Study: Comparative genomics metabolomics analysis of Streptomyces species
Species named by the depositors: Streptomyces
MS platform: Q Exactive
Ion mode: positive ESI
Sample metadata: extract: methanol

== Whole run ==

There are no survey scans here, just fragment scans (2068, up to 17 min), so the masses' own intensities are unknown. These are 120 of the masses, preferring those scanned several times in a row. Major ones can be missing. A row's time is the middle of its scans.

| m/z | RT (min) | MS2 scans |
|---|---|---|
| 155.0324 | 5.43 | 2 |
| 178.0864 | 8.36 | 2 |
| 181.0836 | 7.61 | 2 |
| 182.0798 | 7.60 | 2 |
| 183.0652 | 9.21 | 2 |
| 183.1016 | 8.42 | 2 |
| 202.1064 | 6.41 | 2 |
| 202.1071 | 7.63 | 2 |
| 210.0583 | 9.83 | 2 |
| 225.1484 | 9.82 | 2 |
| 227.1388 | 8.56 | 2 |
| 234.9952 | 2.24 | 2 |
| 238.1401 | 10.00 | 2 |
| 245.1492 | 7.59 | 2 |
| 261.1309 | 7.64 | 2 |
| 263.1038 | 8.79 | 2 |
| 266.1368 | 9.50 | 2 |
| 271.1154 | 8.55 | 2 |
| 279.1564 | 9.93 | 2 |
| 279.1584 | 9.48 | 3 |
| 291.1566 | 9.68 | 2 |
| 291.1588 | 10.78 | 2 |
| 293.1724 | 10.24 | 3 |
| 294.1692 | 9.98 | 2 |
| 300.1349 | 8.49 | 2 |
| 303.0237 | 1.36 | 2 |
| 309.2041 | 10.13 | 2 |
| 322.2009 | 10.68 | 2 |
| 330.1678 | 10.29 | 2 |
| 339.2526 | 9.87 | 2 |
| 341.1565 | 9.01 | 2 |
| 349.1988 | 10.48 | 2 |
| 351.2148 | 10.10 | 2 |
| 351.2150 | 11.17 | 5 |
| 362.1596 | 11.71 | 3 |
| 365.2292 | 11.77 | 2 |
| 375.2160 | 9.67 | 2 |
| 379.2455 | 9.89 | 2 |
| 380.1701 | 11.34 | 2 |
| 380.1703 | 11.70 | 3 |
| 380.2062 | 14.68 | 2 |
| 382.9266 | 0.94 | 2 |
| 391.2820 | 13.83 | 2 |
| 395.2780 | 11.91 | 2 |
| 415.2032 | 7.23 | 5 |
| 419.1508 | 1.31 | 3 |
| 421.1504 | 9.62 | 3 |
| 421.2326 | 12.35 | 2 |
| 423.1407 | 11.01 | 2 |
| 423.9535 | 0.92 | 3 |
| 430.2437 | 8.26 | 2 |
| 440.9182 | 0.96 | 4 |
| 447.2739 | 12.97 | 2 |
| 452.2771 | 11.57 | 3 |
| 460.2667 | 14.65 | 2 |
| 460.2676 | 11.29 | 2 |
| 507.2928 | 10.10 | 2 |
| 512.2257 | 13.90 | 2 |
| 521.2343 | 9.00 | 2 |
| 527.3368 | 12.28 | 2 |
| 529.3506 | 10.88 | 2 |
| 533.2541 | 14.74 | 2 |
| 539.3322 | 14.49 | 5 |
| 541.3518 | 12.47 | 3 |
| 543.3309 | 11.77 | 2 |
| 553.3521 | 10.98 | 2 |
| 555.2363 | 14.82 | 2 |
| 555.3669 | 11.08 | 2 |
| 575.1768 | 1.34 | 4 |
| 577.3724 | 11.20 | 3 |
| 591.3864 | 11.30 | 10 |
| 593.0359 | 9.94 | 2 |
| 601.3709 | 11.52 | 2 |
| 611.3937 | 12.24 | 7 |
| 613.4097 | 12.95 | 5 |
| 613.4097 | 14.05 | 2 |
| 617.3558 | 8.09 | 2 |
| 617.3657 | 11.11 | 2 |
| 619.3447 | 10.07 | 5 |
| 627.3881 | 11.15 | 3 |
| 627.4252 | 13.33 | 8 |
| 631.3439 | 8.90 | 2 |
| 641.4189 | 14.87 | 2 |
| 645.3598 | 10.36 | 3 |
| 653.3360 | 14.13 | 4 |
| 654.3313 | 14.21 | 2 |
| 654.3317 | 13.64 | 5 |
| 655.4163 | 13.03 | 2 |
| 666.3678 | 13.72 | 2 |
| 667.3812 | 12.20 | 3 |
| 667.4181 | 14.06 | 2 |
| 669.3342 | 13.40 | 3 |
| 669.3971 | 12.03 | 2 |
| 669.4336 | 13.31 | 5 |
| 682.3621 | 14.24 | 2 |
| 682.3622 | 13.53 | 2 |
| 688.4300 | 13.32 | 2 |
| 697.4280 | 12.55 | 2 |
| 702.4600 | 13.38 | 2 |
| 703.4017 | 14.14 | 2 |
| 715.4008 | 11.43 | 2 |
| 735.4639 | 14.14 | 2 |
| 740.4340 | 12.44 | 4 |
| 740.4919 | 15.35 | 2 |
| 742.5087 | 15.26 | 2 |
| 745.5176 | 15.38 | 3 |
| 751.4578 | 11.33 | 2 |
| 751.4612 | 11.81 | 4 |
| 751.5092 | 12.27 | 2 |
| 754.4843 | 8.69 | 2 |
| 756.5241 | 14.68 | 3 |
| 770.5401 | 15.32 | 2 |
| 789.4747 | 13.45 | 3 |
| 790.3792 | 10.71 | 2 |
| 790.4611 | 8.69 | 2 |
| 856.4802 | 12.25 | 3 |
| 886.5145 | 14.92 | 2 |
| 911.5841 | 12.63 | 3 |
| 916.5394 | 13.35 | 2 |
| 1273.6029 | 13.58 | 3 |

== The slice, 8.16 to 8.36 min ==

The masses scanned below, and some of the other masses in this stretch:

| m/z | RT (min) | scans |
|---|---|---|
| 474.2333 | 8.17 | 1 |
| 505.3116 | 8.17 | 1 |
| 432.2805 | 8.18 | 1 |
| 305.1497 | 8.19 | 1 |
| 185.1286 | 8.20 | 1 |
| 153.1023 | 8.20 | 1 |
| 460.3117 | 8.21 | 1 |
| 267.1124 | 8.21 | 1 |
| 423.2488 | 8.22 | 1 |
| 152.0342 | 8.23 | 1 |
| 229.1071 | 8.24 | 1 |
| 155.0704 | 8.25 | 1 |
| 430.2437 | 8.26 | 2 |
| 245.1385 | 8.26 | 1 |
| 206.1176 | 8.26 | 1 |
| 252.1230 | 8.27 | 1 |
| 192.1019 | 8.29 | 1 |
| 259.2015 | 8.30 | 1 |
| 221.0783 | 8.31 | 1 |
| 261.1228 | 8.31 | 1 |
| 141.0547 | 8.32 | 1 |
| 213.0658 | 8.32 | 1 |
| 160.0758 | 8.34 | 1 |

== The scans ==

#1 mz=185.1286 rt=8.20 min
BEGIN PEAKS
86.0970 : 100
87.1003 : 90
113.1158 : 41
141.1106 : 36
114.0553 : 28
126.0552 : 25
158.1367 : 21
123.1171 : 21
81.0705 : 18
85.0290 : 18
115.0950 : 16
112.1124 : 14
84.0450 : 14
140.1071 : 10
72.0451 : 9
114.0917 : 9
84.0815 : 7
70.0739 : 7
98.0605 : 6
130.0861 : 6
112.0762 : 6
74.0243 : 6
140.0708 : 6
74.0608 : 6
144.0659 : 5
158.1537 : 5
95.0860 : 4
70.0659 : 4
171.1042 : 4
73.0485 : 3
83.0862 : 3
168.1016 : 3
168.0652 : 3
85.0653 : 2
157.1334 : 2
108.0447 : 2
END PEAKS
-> Likely formula C9H16N2O2 ([M+H]+, ion C9H17N2O2+). (p = 0.81).
Assigned peaks: m/z 72.0451 C3H6NO+; m/z 74.0243 C2H4NO2+; m/z 74.0608 C3H8NO+; m/z 81.0705 C6H9+; m/z 84.0450 C4H6NO+; m/z 84.0815 C5H10N+; m/z 85.0290 C4H5O2+; m/z 86.0970 C5H12N+ (loss of C4H5NO2); m/z 98.0605 C5H8NO+ (loss of C4H9NO); m/z 112.0762 C6H10NO+ (loss of C3H7NO); m/z 112.1124 C7H14N+ (loss of C2H3NO2); m/z 114.0553 C5H8NO2+ (loss of C4H9N); m/z 114.0917 C6H12NO+ (loss of C3H5NO); m/z 126.0552 C6H8NO2+ (loss of C3H9N); m/z 130.0861 C6H12NO2+ (loss of C3H5N); m/z 140.0708 C7H10NO2+ (loss of C2H7N); m/z 140.1071 C8H14NO+ (loss of CH3NO)

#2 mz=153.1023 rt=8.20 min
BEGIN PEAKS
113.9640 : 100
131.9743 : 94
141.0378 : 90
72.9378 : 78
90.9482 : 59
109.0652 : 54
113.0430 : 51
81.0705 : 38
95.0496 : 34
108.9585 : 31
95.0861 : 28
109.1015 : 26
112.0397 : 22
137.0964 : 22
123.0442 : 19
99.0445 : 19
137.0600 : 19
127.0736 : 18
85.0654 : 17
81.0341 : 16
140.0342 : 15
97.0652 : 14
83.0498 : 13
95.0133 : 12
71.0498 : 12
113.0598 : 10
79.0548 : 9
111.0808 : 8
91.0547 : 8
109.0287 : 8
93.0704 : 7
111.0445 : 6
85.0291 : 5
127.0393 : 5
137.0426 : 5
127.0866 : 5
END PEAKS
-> Best ion formula, uncertain: C8H13N2O+. The call may need more than this one scan. Much of the strong signal is not assigned to this ion.

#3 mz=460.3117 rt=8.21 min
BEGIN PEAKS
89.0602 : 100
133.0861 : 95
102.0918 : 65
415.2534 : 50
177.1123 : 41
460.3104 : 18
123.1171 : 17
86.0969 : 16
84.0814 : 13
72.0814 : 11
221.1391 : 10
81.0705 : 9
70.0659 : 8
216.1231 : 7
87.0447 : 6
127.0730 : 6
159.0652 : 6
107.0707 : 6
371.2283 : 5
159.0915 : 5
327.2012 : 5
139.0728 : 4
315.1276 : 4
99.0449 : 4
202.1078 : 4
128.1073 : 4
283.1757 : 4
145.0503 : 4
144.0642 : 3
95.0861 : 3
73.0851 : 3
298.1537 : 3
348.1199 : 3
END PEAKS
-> Best ion formula, uncertain: C20H46NO10+. (p = 0.76).
Assigned peaks: m/z 81.0705 C6H9+; m/z 87.0447 C4H7O2+; m/z 89.0602 C4H9O2+; m/z 107.0707 C4H11O3+; m/z 123.1171 C9H15+; m/z 133.0861 C6H13O3+; m/z 159.0652 C7H11O4+; m/z 177.1123 C8H17O4+; m/z 216.1231 C10H18NO4+; m/z 221.1391 C10H21O5+; m/z 371.2283 C16H35O9+ (loss of C4H11NO); m/z 460.3104 precursor

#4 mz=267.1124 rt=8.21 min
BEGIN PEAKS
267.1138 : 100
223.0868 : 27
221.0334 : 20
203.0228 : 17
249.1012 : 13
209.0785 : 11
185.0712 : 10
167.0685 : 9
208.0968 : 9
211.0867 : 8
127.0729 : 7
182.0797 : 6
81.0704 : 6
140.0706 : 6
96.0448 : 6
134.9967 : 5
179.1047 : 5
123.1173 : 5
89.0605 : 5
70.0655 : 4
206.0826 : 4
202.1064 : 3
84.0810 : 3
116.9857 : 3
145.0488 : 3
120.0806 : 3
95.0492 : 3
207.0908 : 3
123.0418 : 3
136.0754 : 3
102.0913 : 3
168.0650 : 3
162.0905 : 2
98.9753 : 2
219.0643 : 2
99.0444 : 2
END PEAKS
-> The ion is C16H15N2O2+. This scan alone may not settle the call.

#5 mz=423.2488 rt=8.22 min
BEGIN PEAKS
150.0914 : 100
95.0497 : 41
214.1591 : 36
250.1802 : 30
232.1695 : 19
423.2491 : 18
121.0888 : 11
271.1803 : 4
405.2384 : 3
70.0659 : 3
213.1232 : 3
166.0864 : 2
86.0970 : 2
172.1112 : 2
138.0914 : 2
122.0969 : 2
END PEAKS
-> Best ion formula, uncertain: C22H35N2O6+. (p = 0.83).
Assigned peaks: m/z 95.0497 C6H7O+; m/z 121.0888 C8H11N+•; m/z 150.0914 C9H12NO+; m/z 214.1591 C15H20N+; m/z 232.1695 C15H22NO+; m/z 250.1802 C15H24NO2+; m/z 423.2491 precursor

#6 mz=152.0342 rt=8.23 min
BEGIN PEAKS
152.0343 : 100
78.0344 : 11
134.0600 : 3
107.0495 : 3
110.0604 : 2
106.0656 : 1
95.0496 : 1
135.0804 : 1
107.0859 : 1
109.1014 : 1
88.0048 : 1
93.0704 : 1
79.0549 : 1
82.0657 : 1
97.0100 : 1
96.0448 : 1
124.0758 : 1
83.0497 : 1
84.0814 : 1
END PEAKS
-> The ion is C7H6NO3+. This scan alone may not settle the call.

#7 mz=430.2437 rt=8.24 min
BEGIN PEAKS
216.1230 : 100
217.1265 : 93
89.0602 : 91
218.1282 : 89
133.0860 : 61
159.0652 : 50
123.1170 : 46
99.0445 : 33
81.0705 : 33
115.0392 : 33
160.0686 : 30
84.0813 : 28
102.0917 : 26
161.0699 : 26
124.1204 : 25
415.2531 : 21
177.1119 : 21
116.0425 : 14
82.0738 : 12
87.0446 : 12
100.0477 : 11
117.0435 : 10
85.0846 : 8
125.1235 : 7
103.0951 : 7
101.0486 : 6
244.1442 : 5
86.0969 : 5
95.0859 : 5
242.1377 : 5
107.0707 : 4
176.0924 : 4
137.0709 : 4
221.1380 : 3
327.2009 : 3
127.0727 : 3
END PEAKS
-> Best ion formula, uncertain: C21H36NO8+. This scan alone may not settle the call. (p = 0.81).
Assigned peaks: m/z 81.0705 C6H9+; m/z 84.0813 C5H10N+; m/z 86.0969 C5H12N+; m/z 87.0446 C4H7O2+; m/z 89.0602 C4H9O2+; m/z 95.0859 C7H11+; m/z 99.0445 C5H7O2+; m/z 102.0917 C5H12NO+; m/z 107.0707 C4H11O3+; m/z 115.0392 C5H7O3+; m/z 123.1170 C9H15+; m/z 133.0860 C6H13O3+; m/z 159.0652 C7H11O4+; m/z 176.0924 C7H14NO4+; m/z 177.1119 C8H17O4+; m/z 216.1230 C10H18NO4+

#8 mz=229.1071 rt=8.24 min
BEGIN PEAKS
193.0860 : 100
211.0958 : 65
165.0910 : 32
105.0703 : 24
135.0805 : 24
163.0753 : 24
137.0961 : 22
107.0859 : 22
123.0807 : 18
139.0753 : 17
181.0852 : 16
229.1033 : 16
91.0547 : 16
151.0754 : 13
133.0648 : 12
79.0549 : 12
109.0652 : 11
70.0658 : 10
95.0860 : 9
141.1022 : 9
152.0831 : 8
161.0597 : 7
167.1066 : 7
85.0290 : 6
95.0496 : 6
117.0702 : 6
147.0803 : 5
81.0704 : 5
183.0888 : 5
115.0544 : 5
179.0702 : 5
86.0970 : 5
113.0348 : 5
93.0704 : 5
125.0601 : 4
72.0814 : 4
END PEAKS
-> Precursor loses 2 H2O to 193.0860, CH2O2 + H2O to 165.0910. Fragments with one fitting formula: 137.0961 C9H13O+, 135.0805 C9H11O+, 123.0807 C8H11O+, 109.0652 C7H9O+, 107.0859 C8H11+, 105.0703 C8H9+, 95.0860 C7H11+, 95.0496 C6H7O+, 91.0547 C7H7+, 85.0290 C4H5O2+, 81.0704 C6H9+, 79.0549 C6H7+, 70.0658 C4H8N+. Possible markers: 91.0547 (benzyl or tropylium).

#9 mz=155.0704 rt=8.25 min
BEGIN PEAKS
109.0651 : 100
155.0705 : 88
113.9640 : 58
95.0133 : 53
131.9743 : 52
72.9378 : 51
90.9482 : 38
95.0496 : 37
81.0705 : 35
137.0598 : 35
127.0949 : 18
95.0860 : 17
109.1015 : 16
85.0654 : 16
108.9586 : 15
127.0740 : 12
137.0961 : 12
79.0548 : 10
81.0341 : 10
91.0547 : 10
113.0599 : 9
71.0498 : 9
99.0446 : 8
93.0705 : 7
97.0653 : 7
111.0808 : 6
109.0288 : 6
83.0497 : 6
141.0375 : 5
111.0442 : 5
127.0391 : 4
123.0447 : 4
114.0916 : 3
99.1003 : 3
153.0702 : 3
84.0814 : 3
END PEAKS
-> The ion is C8H11O3+. (p = 0.97).
Assigned peaks: m/z 71.0498 C4H7O+ (loss of C4H4O2); m/z 79.0548 C6H7+ (loss of C2H4O3); m/z 81.0341 C5H5O+ (loss of C3H6O2); m/z 81.0705 C6H9+ (loss of C2H2O3); m/z 83.0497 C5H7O+ (loss of C3H4O2); m/z 85.0654 C5H9O+ (loss of C3H2O2); m/z 91.0547 C7H7+ (loss of CH2O2 + H2O); m/z 93.0705 C7H9+ (loss of CH2O3); m/z 95.0133 C5H3O2+ (loss of C3H8O); m/z 95.0496 C6H7O+ (loss of C2H4O2); m/z 97.0653 C6H9O+ (loss of C2H2O2); m/z 99.0446 C5H7O2+ (loss of C3H4O); m/z 109.0288 C6H5O2+ (loss of C2H6O); m/z 109.0651 C7H9O+ (loss of CH2O2); m/z 111.0442 C6H7O2+ (loss of C2H4O); m/z 111.0808 C7H11O+ (loss of CO2); m/z 113.0599 C6H9O2+ (loss of C2H2O); m/z 127.0391 C6H7O3+ (loss of C2H4); m/z 137.0598 C8H9O2+ (loss of H2O); m/z 155.0705 precursor

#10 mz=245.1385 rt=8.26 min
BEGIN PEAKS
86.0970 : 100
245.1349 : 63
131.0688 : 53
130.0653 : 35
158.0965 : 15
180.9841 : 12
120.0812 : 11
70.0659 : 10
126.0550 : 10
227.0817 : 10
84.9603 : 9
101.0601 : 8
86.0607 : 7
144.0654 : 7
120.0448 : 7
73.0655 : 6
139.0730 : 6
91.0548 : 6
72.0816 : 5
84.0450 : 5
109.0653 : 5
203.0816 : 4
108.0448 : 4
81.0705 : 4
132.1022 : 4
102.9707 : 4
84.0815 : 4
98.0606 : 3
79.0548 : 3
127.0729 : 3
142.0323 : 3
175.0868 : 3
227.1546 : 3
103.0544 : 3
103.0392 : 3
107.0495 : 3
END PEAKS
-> Fragments with one fitting formula: 158.0965 C11H12N+, 130.0653 C9H8N+, 120.0812 C8H10N+, 101.0601 C5H9O2+, 86.0970 C5H12N+, 86.0607 C4H8NO+, 84.0450 C4H6NO+. Possible markers: 130.0653 (indole methylene), 86.0970 (leucine or isoleucine immonium).

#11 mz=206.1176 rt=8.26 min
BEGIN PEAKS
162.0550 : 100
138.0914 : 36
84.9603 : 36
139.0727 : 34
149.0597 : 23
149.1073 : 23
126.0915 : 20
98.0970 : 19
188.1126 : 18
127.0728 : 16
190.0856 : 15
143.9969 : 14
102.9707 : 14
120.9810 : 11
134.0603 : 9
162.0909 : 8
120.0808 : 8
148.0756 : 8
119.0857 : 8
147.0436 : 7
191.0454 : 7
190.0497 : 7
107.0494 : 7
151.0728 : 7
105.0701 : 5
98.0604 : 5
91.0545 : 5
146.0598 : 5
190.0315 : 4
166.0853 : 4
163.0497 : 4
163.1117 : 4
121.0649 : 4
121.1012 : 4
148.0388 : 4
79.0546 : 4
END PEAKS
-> The ion is C12H16NO2+. May be an in-source fragment. (p = 0.93).
Assigned peaks: m/z 91.0545 C7H7+; m/z 98.0604 C5H8NO+; m/z 98.0970 C6H12N+; m/z 105.0701 C8H9+; m/z 107.0494 C7H7O+ (loss of C5H9NO); m/z 119.0857 C9H11+ (loss of C3H5NO2); m/z 120.0808 C8H10N+ (loss of C4H6O2); m/z 121.0649 C8H9O+ (loss of C4H7NO); m/z 126.0915 C7H12NO+ (loss of C5H4O); m/z 134.0603 C8H8NO+ (loss of C4H8O); m/z 138.0914 C8H12NO+ (loss of C4H4O); m/z 146.0598 C9H8NO+ (loss of C3H8O); m/z 147.0436 C9H7O2+ (loss of C3H9N); m/z 148.0756 C9H10NO+ (loss of C3H6O); m/z 149.0597 C9H9O2+ (loss of C3H7N); m/z 162.0550 C9H8NO2+ (loss of C3H8); m/z 162.0909 C10H12NO+ (loss of C2H4O); m/z 163.1117 C11H15O+ (loss of HNCO)

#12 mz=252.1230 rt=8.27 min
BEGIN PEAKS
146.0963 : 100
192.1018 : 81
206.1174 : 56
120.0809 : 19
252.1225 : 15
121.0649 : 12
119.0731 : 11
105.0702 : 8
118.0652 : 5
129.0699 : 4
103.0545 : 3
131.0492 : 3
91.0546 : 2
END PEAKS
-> Likely formula C13H17NO4 ([M+H]+, ion C13H18NO4+). (p = 0.98). Class: Carboxylic acids and derivatives.
Assigned peaks: m/z 105.0702 C8H9+; m/z 118.0652 C8H8N+; m/z 119.0731 C8H9N+•; m/z 120.0809 C8H10N+; m/z 121.0649 C8H9O+; m/z 129.0699 C10H9+; m/z 146.0963 C10H12N+; m/z 192.1018 C11H14NO2+ (loss of C2H4O2); m/z 206.1174 C12H16NO2+ (loss of CH2O2); m/z 252.1225 precursor
Possible structures for C13H17NO4 [M+H]+ (probability): 0.10 COC(=O)C(C)NC(Cc1ccccc1)C(=O)O (in silico); 0.08 1-methyl hydrogen 3-phenyl-2(s),2'(s)-iminodipropionate, COC(=O)C(Cc1ccccc1)NC(C)C(=O)O; 0.04 CC(CC(=O)O)NC(Cc1ccccc1)C(=O)O (in silico); 0.78 not listed

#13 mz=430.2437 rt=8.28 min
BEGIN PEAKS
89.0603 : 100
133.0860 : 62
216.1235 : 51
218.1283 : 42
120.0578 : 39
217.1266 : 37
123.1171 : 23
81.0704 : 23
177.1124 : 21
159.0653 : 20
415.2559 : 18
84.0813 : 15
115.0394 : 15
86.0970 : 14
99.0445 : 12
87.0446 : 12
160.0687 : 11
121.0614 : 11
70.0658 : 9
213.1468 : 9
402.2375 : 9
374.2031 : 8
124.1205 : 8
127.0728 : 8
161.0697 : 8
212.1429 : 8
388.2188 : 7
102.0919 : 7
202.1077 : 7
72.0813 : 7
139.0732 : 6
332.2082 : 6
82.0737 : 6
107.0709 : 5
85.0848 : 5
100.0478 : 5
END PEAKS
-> Best ion formula, uncertain: C21H36NO8+. This scan alone may not settle the call. (p = 0.81).
Assigned peaks: m/z 70.0658 C4H8N+; m/z 72.0813 C4H10N+; m/z 81.0704 C6H9+; m/z 84.0813 C5H10N+; m/z 86.0970 C5H12N+; m/z 87.0446 C4H7O2+; m/z 89.0603 C4H9O2+; m/z 99.0445 C5H7O2+; m/z 102.0919 C5H12NO+; m/z 107.0709 C4H11O3+; m/z 115.0394 C5H7O3+; m/z 120.0578 C8H8O+•; m/z 123.1171 C9H15+; m/z 133.0860 C6H13O3+; m/z 159.0653 C7H11O4+; m/z 177.1124 C8H17O4+; m/z 202.1077 C9H16NO4+; m/z 216.1235 C10H18NO4+; m/z 332.2082 C16H30NO6+ (loss of C5H6O2)

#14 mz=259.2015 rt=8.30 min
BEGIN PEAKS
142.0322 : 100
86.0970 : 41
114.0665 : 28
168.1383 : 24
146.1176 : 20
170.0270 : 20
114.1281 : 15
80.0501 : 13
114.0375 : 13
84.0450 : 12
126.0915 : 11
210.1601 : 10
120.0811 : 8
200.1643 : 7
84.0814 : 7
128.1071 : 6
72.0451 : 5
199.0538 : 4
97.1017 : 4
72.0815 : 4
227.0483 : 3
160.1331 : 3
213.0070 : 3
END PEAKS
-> Likely formula C13H26N2O3 ([M+H]+, ion C13H27N2O3+).

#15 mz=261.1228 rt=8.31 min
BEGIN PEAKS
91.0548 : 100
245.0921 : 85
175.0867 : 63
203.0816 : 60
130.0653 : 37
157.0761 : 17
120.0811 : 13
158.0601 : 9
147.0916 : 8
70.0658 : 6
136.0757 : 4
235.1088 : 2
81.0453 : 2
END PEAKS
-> Likely formula C14H16N2O3 ([M+H]+, ion C14H17N2O3+). (p = 0.77).
Assigned peaks: m/z 70.0658 C4H8N+; m/z 91.0548 C7H7+; m/z 120.0811 C8H10N+; m/z 130.0653 C9H8N+; m/z 136.0757 C8H10NO+; m/z 147.0916 C9H11N2+; m/z 157.0761 C10H9N2+; m/z 158.0601 C10H8NO+; m/z 175.0867 C10H11N2O+ (loss of C4H6O2); m/z 203.0816 C11H11N2O2+ (loss of C3H6O); m/z 245.0921 C13H13N2O3+ (loss of CH4)

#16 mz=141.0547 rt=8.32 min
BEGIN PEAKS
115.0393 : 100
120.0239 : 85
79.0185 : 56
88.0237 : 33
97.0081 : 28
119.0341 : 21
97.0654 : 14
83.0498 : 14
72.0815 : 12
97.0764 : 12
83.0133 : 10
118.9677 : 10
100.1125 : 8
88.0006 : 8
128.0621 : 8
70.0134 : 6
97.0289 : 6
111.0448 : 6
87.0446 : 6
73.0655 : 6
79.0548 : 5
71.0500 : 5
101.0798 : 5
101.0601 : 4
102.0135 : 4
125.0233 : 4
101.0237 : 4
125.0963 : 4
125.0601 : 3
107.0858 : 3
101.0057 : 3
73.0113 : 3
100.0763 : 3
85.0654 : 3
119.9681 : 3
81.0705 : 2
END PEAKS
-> The ion is C7H9O3+. Much of the strong signal is not assigned to this ion.

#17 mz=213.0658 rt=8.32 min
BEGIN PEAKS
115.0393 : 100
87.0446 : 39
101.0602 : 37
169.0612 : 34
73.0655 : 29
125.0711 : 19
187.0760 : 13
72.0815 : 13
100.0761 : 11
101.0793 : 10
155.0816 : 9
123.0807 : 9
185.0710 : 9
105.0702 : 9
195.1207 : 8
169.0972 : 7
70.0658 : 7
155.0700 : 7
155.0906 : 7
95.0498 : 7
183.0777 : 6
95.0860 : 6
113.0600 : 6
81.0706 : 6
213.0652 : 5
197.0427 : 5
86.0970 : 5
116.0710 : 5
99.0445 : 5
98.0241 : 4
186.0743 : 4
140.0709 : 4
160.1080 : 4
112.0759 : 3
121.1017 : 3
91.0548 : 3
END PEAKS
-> Best ion formula, uncertain: C12H9N2O2+. The call may need more than this one scan. Much of the strong signal is not assigned to this ion.

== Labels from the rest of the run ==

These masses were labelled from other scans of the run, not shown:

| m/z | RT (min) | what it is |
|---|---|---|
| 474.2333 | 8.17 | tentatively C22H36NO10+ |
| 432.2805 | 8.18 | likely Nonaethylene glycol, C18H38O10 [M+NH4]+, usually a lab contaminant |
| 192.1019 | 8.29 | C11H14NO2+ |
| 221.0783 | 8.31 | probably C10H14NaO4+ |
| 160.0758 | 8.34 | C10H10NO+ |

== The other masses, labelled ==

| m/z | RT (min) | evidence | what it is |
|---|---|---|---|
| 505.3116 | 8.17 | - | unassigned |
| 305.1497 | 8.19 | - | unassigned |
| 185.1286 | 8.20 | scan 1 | probably C9H16N2O2 [M+H]+ |
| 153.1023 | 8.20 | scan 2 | tentatively C8H13N2O+ (the spectrum may be mixed) |
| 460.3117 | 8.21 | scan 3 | tentatively C20H46NO10+ |
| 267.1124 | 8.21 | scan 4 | probably C16H15N2O2+ |
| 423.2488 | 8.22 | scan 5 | tentatively C22H35N2O6+ |
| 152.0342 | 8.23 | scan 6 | probably C7H6NO3+ |
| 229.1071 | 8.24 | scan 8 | unassigned |
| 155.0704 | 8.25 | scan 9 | C8H11O3+ |
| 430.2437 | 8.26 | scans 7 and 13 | tentatively C21H36NO8+ |
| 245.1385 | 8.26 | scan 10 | unassigned |
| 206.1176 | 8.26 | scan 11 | C12H16NO2+ |
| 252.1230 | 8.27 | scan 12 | probably C13H17NO4 [M+H]+ |
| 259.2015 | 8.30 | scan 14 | probably C13H26N2O3 [M+H]+ |
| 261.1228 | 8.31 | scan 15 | probably C14H16N2O3 [M+H]+ |
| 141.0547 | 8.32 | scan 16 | probably C7H9O3+ (the spectrum may be mixed) |
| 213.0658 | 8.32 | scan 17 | tentatively C12H9N2O2+ (the spectrum may be mixed) |